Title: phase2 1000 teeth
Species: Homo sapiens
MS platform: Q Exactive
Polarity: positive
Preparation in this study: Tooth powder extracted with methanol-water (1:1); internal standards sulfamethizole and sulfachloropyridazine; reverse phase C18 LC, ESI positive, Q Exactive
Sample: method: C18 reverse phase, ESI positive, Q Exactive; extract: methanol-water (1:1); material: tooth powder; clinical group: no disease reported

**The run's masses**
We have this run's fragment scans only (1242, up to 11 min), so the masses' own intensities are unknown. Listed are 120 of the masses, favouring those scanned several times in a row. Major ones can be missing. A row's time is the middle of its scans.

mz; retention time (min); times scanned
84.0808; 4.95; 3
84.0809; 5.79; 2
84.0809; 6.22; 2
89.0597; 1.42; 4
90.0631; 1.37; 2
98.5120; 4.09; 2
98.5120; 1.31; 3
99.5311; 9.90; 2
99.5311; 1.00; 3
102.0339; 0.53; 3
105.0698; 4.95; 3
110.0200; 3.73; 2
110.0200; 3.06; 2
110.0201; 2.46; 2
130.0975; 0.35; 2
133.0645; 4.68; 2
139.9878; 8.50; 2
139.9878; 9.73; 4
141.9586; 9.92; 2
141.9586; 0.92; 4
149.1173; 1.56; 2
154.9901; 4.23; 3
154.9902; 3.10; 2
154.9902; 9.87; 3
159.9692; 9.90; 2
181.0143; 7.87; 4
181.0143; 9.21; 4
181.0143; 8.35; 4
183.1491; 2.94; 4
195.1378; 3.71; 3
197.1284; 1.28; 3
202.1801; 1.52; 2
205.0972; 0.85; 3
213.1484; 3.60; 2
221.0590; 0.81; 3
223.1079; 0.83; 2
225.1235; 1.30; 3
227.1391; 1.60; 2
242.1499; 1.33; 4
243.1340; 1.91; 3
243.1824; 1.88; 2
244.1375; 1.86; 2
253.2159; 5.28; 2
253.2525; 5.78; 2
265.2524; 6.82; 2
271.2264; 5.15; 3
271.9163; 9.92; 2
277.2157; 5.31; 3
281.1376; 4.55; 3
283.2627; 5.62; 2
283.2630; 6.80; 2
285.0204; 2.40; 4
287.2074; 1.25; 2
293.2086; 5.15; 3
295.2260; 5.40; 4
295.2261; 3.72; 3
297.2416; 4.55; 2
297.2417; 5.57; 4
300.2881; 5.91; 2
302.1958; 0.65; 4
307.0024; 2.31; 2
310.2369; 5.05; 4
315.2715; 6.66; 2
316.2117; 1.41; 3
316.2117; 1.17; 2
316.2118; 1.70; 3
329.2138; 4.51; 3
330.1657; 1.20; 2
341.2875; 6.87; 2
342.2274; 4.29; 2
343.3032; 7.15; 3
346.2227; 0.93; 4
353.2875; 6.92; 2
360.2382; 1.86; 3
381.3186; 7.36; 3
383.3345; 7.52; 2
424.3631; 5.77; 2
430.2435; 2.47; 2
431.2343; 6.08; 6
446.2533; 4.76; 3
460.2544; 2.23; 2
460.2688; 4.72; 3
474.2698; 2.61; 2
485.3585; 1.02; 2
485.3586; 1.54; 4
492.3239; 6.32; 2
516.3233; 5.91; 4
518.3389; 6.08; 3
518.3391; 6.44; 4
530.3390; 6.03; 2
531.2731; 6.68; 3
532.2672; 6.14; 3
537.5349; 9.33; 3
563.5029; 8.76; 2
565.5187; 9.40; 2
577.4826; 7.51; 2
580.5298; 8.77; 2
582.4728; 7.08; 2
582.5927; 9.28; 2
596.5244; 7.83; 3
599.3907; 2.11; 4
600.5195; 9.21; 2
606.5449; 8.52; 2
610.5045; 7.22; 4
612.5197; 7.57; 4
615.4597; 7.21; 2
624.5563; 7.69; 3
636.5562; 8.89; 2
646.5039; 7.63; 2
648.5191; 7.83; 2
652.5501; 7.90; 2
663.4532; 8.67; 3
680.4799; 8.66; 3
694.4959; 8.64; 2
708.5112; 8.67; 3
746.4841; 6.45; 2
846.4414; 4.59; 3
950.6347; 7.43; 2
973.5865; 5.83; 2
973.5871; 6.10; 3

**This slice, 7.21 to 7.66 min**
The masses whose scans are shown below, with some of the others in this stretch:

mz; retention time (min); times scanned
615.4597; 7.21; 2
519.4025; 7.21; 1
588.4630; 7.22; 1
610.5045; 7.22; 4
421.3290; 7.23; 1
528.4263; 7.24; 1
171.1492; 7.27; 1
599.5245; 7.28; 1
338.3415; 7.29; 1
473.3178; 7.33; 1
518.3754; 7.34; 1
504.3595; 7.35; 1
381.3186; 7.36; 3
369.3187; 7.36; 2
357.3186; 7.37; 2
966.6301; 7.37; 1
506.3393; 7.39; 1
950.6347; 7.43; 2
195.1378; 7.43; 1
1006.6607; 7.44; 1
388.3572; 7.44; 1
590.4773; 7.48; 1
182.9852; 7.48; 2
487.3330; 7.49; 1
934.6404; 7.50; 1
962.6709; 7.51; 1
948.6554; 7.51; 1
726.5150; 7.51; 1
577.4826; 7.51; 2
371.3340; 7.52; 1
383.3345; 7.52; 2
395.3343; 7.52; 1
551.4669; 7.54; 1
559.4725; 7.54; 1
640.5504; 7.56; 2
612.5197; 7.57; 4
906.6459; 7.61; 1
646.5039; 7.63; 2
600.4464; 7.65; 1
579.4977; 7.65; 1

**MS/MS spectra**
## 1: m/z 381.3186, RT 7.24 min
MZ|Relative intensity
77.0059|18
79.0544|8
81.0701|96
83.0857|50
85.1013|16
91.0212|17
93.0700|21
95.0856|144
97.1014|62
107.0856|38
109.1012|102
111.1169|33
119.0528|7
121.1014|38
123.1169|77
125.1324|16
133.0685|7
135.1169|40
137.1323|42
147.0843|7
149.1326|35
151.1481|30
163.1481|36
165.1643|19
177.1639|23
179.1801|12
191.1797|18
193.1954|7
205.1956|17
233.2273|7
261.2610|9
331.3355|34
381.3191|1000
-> Candidate ion formulas, none certain: C24H45OS+ 0.43. Fragments with one fitting formula: 165.1643 C12H21+, 163.1481 C12H19+, 151.1481 C11H19+, 149.1326 C11H17+, 137.1323 C10H17+, 135.1169 C10H15+, 125.1324 C9H17+, 123.1169 C9H15+, 121.1014 C9H13+, 111.1169 C8H15+, 109.1012 C8H13+, 107.0856 C8H11+, 97.1014 C7H13+, 95.0856 C7H11+, 93.0700 C7H9+, 85.1013 C6H13+, 83.0857 C6H11+, 81.0701 C6H9+, 79.0544 C6H7+.

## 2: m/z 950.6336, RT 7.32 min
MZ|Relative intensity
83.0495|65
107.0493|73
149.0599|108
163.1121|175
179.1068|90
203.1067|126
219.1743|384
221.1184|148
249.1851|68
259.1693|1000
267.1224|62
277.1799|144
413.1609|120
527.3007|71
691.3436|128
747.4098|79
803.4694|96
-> Fragments with one fitting formula: 163.1121 C11H15O+, 107.0493 C7H7O+, 83.0495 C5H7O+.

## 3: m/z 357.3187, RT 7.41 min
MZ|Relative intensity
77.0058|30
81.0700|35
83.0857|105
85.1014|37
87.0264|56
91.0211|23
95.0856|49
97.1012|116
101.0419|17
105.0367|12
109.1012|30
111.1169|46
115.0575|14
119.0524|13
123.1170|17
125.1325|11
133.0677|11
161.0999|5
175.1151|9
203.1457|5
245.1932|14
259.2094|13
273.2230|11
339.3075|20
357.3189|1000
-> Best ion formula, uncertain: C22H45OS+. Confidence 0.59.
Peak assignments: 357.3189 C22H45OS+ precursor | 339.3075 C22H43S+ | 259.2094 C15H31OS+ | 245.1932 C14H29OS+ | 203.1457 C11H23OS+ | 175.1151 C9H19OS+ | 161.0999 C8H17OS+ | 133.0677 C6H13OS+ | 125.1325 C9H17+ | 123.1170 C9H15+ | 119.0524 C5H11OS+ | 115.0575 C6H11S+ | 111.1169 C8H15+ | 109.1012 C8H13+ | 105.0367 C4H9OS+ | 101.0419 C5H9S+ | 97.1012 C7H13+ | 95.0856 C7H11+ | 91.0211 C3H7OS+ | 87.0264 C4H7S+ | 85.1014 C6H13+ | 83.0857 C6H11+ | 81.0700 C6H9+ | 77.0058 C2H5OS+

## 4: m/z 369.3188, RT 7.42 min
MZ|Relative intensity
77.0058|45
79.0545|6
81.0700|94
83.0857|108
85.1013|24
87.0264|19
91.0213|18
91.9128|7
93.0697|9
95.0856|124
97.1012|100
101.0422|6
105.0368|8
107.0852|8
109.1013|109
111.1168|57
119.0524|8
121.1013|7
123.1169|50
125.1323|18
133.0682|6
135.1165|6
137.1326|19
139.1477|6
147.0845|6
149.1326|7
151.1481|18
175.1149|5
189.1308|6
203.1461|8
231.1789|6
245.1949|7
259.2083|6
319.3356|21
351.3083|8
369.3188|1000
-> Candidate ion formulas, none certain: C23H45OS+ 0.39. Fragments with one fitting formula: 151.1481 C11H19+, 149.1326 C11H17+, 137.1326 C10H17+, 125.1323 C9H17+, 123.1169 C9H15+, 121.1013 C9H13+, 111.1168 C8H15+, 109.1013 C8H13+, 107.0852 C8H11+, 97.1012 C7H13+, 95.0856 C7H11+, 93.0697 C7H9+, 85.1013 C6H13+, 83.0857 C6H11+, 81.0700 C6H9+, 79.0545 C6H7+.

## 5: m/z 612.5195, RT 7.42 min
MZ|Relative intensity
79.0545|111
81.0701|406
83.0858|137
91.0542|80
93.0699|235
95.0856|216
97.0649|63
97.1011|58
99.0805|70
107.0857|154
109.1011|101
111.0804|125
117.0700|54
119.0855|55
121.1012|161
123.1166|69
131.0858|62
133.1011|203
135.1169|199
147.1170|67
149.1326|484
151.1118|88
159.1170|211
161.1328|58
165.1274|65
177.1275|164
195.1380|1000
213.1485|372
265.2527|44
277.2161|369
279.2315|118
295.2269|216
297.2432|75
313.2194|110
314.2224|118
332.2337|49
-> Best ion formula, uncertain: C36H70NO6+. Confidence 0.65.
Peak assignments: 314.2224 C21H30O2+• | 297.2432 C18H33O3+ | 295.2269 C18H31O3+ | 279.2315 C18H31O2+ | 277.2161 C18H29O2+ | 265.2527 C18H33O+ | 213.1485 C12H21O3+ | 195.1380 C12H19O2+ | 177.1275 C12H17O+ | 165.1274 C11H17O+ | 161.1328 C12H17+ | 159.1170 C12H15+ | 151.1118 C10H15O+ | 149.1326 C11H17+ | 147.1170 C11H15+ | 135.1169 C10H15+ | 133.1011 C10H13+ | 131.0858 C10H11+ | 123.1166 C9H15+ | 121.1012 C9H13+ | 119.0855 C9H11+ | 117.0700 C9H9+ | 111.0804 C7H11O+ | 109.1011 C8H13+ | 107.0857 C8H11+ | 99.0805 C6H11O+ | 97.1011 C7H13+ | 97.0649 C6H9O+ | 95.0856 C7H11+ | 93.0699 C7H9+ | 91.0542 C7H7+ | 83.0858 C6H11+ | 81.0701 C6H9+ | 79.0545 C6H7+

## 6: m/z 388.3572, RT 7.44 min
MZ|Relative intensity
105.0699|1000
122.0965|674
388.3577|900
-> [M+H]+ of C26H45NO; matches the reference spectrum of CCCCCCCCCCCCCCCCCC(=O)NCCc1ccccc1. Branching and double-bond position are not determined by this spectrum.
Peak assignments: 388.3577 C26H46NO+ precursor | 122.0965 C8H12N+ | 105.0699 C8H9+

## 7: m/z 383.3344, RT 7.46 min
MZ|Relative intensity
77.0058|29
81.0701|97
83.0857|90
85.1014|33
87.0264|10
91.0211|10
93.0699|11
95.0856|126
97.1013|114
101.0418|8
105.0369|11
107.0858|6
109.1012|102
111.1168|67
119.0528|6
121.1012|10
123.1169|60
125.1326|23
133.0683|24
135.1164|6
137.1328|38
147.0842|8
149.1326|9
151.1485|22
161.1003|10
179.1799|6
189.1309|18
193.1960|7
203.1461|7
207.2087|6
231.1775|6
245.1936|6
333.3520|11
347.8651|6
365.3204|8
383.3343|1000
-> Candidate ion formulas, none certain: C24H47OS+ 0.39. Fragments with one fitting formula: 151.1485 C11H19+, 149.1326 C11H17+, 137.1328 C10H17+, 125.1326 C9H17+, 123.1169 C9H15+, 121.1012 C9H13+, 111.1168 C8H15+, 109.1012 C8H13+, 107.0858 C8H11+, 97.1013 C7H13+, 95.0856 C7H11+, 93.0699 C7H9+, 85.1014 C6H13+, 83.0857 C6H11+, 81.0701 C6H9+.

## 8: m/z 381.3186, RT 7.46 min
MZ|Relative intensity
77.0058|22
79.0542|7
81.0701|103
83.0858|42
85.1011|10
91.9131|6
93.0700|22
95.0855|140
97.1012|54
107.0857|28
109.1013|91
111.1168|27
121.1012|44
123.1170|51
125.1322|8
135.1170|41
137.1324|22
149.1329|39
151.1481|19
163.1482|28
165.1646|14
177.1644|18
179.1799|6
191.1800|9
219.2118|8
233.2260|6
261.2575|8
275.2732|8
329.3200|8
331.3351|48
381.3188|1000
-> Candidate ion formulas, none certain: C24H45OS+ 0.43. Fragments with one fitting formula: 165.1646 C12H21+, 163.1482 C12H19+, 151.1481 C11H19+, 149.1329 C11H17+, 137.1324 C10H17+, 135.1170 C10H15+, 125.1322 C9H17+, 123.1170 C9H15+, 121.1012 C9H13+, 111.1168 C8H15+, 109.1013 C8H13+, 107.0857 C8H11+, 97.1012 C7H13+, 95.0855 C7H11+, 93.0700 C7H9+, 85.1011 C6H13+, 83.0858 C6H11+, 81.0701 C6H9+.

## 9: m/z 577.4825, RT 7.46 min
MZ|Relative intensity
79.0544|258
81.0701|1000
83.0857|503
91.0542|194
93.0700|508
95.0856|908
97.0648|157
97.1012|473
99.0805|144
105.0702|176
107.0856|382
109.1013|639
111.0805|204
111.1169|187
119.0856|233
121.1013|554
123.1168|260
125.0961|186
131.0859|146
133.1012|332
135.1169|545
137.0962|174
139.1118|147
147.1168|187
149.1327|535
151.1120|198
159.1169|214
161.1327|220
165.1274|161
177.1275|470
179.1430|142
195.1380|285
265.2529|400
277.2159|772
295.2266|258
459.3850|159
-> Best ion formula, uncertain: C36H65O5+. This spectrum alone may not be enough to confirm it. Confidence 0.60.
Peak assignments: 459.3850 C30H51O3+ | 295.2266 C18H31O3+ | 277.2159 C18H29O2+ | 265.2529 C18H33O+ | 195.1380 C12H19O2+ | 179.1430 C12H19O+ | 177.1275 C12H17O+ | 165.1274 C11H17O+ | 161.1327 C12H17+ | 159.1169 C12H15+ | 151.1120 C10H15O+ | 149.1327 C11H17+ | 147.1168 C11H15+ | 139.1118 C9H15O+ | 137.0962 C9H13O+ | 135.1169 C10H15+ | 133.1012 C10H13+ | 131.0859 C10H11+ | 125.0961 C8H13O+ | 123.1168 C9H15+ | 121.1013 C9H13+ | 119.0856 C9H11+ | 111.1169 C8H15+ | 111.0805 C7H11O+ | 109.1013 C8H13+ | 107.0856 C8H11+ | 105.0702 C8H9+ | 99.0805 C6H11O+ | 97.1012 C7H13+ | 97.0648 C6H9O+ | 95.0856 C7H11+ | 93.0700 C7H9+ | 91.0542 C7H7+ | 83.0857 C6H11+ | 81.0701 C6H9+ | 79.0544 C6H7+

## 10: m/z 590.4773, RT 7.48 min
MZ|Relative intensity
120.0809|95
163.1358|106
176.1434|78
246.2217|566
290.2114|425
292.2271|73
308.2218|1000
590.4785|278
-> The ion is C36H64NO5+. Confidence 0.93.
Peak assignments: 590.4785 C36H64NO5+ precursor | 308.2218 C18H30NO3+ | 292.2271 C18H30NO2+ | 290.2114 C18H28NO2+ | 246.2217 C17H28N+ | 176.1434 C12H18N+ | 163.1358 C11H17N+• | 120.0809 C8H10N+

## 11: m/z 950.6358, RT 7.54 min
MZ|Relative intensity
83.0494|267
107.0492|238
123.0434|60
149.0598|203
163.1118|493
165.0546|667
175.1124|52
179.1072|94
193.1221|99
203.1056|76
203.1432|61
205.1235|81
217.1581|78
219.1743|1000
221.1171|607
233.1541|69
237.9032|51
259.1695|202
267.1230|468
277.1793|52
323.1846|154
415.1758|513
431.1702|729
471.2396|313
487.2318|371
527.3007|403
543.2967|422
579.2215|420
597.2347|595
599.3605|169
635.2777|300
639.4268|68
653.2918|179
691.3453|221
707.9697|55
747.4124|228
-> Fragments with one fitting formula: 163.1118 C11H15O+, 107.0492 C7H7O+, 83.0494 C5H7O+.

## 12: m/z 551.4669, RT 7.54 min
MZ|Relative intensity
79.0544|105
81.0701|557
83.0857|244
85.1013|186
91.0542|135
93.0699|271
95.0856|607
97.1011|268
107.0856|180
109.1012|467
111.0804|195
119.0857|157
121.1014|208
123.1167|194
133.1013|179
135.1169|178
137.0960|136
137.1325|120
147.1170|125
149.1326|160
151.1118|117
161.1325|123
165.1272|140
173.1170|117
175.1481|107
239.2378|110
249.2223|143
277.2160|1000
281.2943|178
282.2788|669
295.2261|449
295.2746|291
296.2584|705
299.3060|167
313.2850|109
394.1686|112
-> Best ion formula, uncertain: C34H63O5+. Another ion of the same compound would help confirm this. Confidence 0.73.
Peak assignments: 295.2261 C18H31O3+ | 277.2160 C18H29O2+ | 249.2223 C17H29O+ | 239.2378 C16H31O+ | 175.1481 C13H19+ | 173.1170 C9H17O3+ | 165.1272 C11H17O+ | 161.1325 C12H17+ | 151.1118 C10H15O+ | 149.1326 C11H17+ | 147.1170 C11H15+ | 137.1325 C10H17+ | 137.0960 C9H13O+ | 135.1169 C10H15+ | 133.1013 C10H13+ | 123.1167 C9H15+ | 121.1014 C9H13+ | 119.0857 C9H11+ | 111.0804 C7H11O+ | 109.1012 C8H13+ | 107.0856 C8H11+ | 97.1011 C7H13+ | 95.0856 C7H11+ | 93.0699 C7H9+ | 91.0542 C7H7+ | 85.1013 C6H13+ | 83.0857 C6H11+ | 81.0701 C6H9+ | 79.0544 C6H7+

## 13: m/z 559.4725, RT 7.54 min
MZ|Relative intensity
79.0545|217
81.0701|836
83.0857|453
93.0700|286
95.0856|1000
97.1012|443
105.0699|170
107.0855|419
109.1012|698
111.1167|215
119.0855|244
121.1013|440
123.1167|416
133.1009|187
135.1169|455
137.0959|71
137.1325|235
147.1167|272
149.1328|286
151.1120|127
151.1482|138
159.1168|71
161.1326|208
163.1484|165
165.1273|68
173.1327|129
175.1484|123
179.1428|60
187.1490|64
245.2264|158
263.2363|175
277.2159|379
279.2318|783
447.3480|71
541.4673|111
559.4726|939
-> Best ion formula, uncertain: C36H63O4+. Confidence 0.82.
Peak assignments: 559.4726 C36H63O4+ precursor | 447.3480 C28H47O4+ | 279.2318 C18H31O2+ | 277.2159 C18H29O2+ | 263.2363 C18H31O+ | 245.2264 C18H29+ | 187.1490 C14H19+ | 179.1428 C12H19O+ | 175.1484 C13H19+ | 173.1327 C13H17+ | 165.1273 C11H17O+ | 163.1484 C12H19+ | 161.1326 C12H17+ | 159.1168 C12H15+ | 151.1482 C11H19+ | 151.1120 C10H15O+ | 149.1328 C11H17+ | 147.1167 C11H15+ | 137.1325 C10H17+ | 137.0959 C9H13O+ | 135.1169 C10H15+ | 133.1009 C10H13+ | 123.1167 C9H15+ | 121.1013 C9H13+ | 119.0855 C9H11+ | 111.1167 C8H15+ | 109.1012 C8H13+ | 107.0855 C8H11+ | 105.0699 C8H9+ | 97.1012 C7H13+ | 95.0856 C7H11+ | 93.0700 C7H9+ | 83.0857 C6H11+ | 81.0701 C6H9+ | 79.0545 C6H7+

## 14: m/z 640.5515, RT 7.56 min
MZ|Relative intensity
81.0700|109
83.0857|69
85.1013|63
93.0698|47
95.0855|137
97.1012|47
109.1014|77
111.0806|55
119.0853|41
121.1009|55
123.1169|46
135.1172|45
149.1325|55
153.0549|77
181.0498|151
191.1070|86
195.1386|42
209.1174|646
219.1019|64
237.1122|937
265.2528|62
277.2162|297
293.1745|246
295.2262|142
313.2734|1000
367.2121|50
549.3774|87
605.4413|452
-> Best ion formula, uncertain: C38H74NO6+.
Peak assignments: 313.2734 C19H37O3+ | 295.2262 C18H31O3+ | 293.1745 C17H25O4+ | 277.2162 C18H29O2+ | 265.2528 C18H33O+ | 237.1122 C13H17O4+ | 219.1019 C13H15O3+ | 209.1174 C12H17O3+ | 195.1386 C12H19O2+ | 191.1070 C12H15O2+ | 181.0498 C9H9O4+ | 153.0549 C8H9O3+ | 149.1325 C11H17+ | 135.1172 C10H15+ | 123.1169 C9H15+ | 121.1009 C9H13+ | 119.0853 C9H11+ | 111.0806 C7H11O+ | 109.1014 C8H13+ | 97.1012 C7H13+ | 95.0855 C7H11+ | 93.0698 C7H9+ | 85.1013 C6H13+ | 83.0857 C6H11+ | 81.0700 C6H9+

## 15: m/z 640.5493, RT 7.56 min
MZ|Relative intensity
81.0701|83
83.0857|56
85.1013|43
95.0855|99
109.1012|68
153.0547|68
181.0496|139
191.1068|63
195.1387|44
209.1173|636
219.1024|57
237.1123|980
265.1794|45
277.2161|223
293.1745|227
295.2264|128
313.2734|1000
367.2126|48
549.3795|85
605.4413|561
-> Best ion formula, uncertain: C38H74NO6+.
Peak assignments: 313.2734 C19H37O3+ | 295.2264 C18H31O3+ | 293.1745 C17H25O4+ | 277.2161 C18H29O2+ | 265.1794 C16H25O3+ | 237.1123 C13H17O4+ | 219.1024 C13H15O3+ | 209.1173 C12H17O3+ | 195.1387 C12H19O2+ | 191.1068 C12H15O2+ | 181.0496 C9H9O4+ | 153.0547 C8H9O3+ | 109.1012 C8H13+ | 95.0855 C7H11+ | 85.1013 C6H13+ | 83.0857 C6H11+ | 81.0701 C6H9+

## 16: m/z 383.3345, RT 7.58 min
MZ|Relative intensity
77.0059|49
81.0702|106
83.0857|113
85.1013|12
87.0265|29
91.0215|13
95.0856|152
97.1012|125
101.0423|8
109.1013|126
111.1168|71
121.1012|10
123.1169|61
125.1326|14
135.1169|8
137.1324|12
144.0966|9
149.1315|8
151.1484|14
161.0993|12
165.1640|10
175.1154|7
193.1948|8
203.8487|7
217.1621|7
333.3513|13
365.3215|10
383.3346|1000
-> Candidate ion formulas, none certain: C24H47OS+ 0.42. Fragments with one fitting formula: 165.1640 C12H21+, 151.1484 C11H19+, 137.1324 C10H17+, 135.1169 C10H15+, 125.1326 C9H17+, 123.1169 C9H15+, 121.1012 C9H13+, 111.1168 C8H15+, 109.1013 C8H13+, 97.1012 C7H13+, 95.0856 C7H11+, 85.1013 C6H13+, 83.0857 C6H11+, 81.0702 C6H9+.

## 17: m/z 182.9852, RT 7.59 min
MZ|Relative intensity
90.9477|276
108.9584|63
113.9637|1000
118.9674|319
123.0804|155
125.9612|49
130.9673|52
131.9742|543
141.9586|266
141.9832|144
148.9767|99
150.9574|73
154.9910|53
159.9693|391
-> Likely iron adduct ion: FeC5H7N2O2+. This scan alone may not settle the call. Confidence 0.89.

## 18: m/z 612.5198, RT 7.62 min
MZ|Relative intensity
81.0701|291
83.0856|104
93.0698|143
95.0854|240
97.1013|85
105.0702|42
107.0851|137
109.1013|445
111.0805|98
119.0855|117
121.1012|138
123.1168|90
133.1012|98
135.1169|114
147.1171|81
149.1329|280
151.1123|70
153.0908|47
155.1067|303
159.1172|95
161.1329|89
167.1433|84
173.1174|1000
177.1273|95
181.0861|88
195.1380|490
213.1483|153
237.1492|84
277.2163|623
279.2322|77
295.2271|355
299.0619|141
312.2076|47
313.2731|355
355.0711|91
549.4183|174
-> Best ion formula, uncertain: C36H70NO6+. Confidence 0.65.
Peak assignments: 313.2731 C19H37O3+ | 295.2271 C18H31O3+ | 279.2322 C18H31O2+ | 277.2163 C18H29O2+ | 237.1492 C14H21O3+ | 213.1483 C12H21O3+ | 195.1380 C12H19O2+ | 181.0861 C10H13O3+ | 177.1273 C12H17O+ | 173.1174 C9H17O3+ | 167.1433 C11H19O+ | 161.1329 C12H17+ | 159.1172 C12H15+ | 155.1067 C9H15O2+ | 153.0908 C9H13O2+ | 151.1123 C10H15O+ | 149.1329 C11H17+ | 147.1171 C11H15+ | 135.1169 C10H15+ | 133.1012 C10H13+ | 123.1168 C9H15+ | 121.1012 C9H13+ | 119.0855 C9H11+ | 111.0805 C7H11O+ | 109.1013 C8H13+ | 107.0851 C8H11+ | 105.0702 C8H9+ | 97.1013 C7H13+ | 95.0854 C7H11+ | 93.0698 C7H9+ | 83.0856 C6H11+ | 81.0701 C6H9+

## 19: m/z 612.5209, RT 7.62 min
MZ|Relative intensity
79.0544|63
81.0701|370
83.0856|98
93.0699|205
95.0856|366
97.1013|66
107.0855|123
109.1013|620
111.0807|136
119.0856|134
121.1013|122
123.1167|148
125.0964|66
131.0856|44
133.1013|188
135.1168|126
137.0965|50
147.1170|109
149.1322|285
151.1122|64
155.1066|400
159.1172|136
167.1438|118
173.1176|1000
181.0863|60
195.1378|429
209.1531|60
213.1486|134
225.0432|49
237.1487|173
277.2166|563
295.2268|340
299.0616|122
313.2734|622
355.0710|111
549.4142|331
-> Best ion formula, uncertain: C36H70NO6+. Confidence 0.65.
Peak assignments: 313.2734 C19H37O3+ | 295.2268 C18H31O3+ | 277.2166 C18H29O2+ | 237.1487 C14H21O3+ | 213.1486 C12H21O3+ | 209.1531 C13H21O2+ | 195.1378 C12H19O2+ | 181.0863 C10H13O3+ | 173.1176 C9H17O3+ | 167.1438 C11H19O+ | 159.1172 C12H15+ | 155.1066 C9H15O2+ | 151.1122 C10H15O+ | 149.1322 C11H17+ | 147.1170 C11H15+ | 137.0965 C9H13O+ | 135.1168 C10H15+ | 133.1013 C10H13+ | 131.0856 C10H11+ | 125.0964 C8H13O+ | 123.1167 C9H15+ | 121.1013 C9H13+ | 119.0856 C9H11+ | 111.0807 C7H11O+ | 109.1013 C8H13+ | 107.0855 C8H11+ | 97.1013 C7H13+ | 95.0856 C7H11+ | 93.0699 C7H9+ | 83.0856 C6H11+ | 81.0701 C6H9+ | 79.0544 C6H7+

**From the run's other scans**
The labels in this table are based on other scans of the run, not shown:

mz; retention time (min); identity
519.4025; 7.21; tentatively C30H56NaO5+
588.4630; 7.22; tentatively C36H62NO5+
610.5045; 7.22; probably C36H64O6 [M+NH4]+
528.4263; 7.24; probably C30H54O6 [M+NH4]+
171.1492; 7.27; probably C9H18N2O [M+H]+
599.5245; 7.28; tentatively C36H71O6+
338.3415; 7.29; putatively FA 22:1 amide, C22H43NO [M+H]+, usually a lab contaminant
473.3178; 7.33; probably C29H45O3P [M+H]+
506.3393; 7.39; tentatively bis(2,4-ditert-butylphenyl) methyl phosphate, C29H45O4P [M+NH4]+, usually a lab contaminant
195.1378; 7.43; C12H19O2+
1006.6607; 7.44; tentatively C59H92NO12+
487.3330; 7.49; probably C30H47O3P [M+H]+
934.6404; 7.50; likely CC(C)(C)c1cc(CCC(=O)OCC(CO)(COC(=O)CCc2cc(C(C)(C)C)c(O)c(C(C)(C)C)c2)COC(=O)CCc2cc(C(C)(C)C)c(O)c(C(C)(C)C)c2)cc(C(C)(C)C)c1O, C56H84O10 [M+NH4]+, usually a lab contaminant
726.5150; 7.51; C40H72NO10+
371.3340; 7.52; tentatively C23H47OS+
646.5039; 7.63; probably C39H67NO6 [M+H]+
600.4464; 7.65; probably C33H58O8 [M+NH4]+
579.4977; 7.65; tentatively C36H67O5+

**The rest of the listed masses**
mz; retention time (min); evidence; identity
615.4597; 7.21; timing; probably [M+Na]+ of the molecule that gives 610.5045 (C36H64O6)
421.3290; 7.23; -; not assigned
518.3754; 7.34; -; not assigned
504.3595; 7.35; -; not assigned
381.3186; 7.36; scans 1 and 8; not assigned
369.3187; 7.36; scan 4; not assigned
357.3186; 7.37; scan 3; tentatively C22H45OS+
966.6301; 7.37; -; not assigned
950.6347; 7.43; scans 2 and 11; not assigned
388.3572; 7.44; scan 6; putatively CCCCCCCCCCCCCCCCCC(=O)NCCc1ccccc1 or an isomer, C26H45NO [M+H]+
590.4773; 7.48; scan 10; C36H64NO5+
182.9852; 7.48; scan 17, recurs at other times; probably an iron adduct ion (perhaps background, or a peak's tail)
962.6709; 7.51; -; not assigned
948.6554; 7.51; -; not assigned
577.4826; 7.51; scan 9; tentatively C36H65O5+
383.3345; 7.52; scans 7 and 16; not assigned
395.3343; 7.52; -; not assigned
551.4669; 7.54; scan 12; tentatively C34H63O5+
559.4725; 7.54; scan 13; tentatively C36H63O4+
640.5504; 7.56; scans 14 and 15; tentatively C38H74NO6+
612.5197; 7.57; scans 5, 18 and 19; tentatively C36H70NO6+
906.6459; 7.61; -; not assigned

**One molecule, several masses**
- At 7.22 min, 2 masses probably come from one molecule, C36H64O6: 610.5045 [M+NH4]+ and 615.4597 [M+Na]+.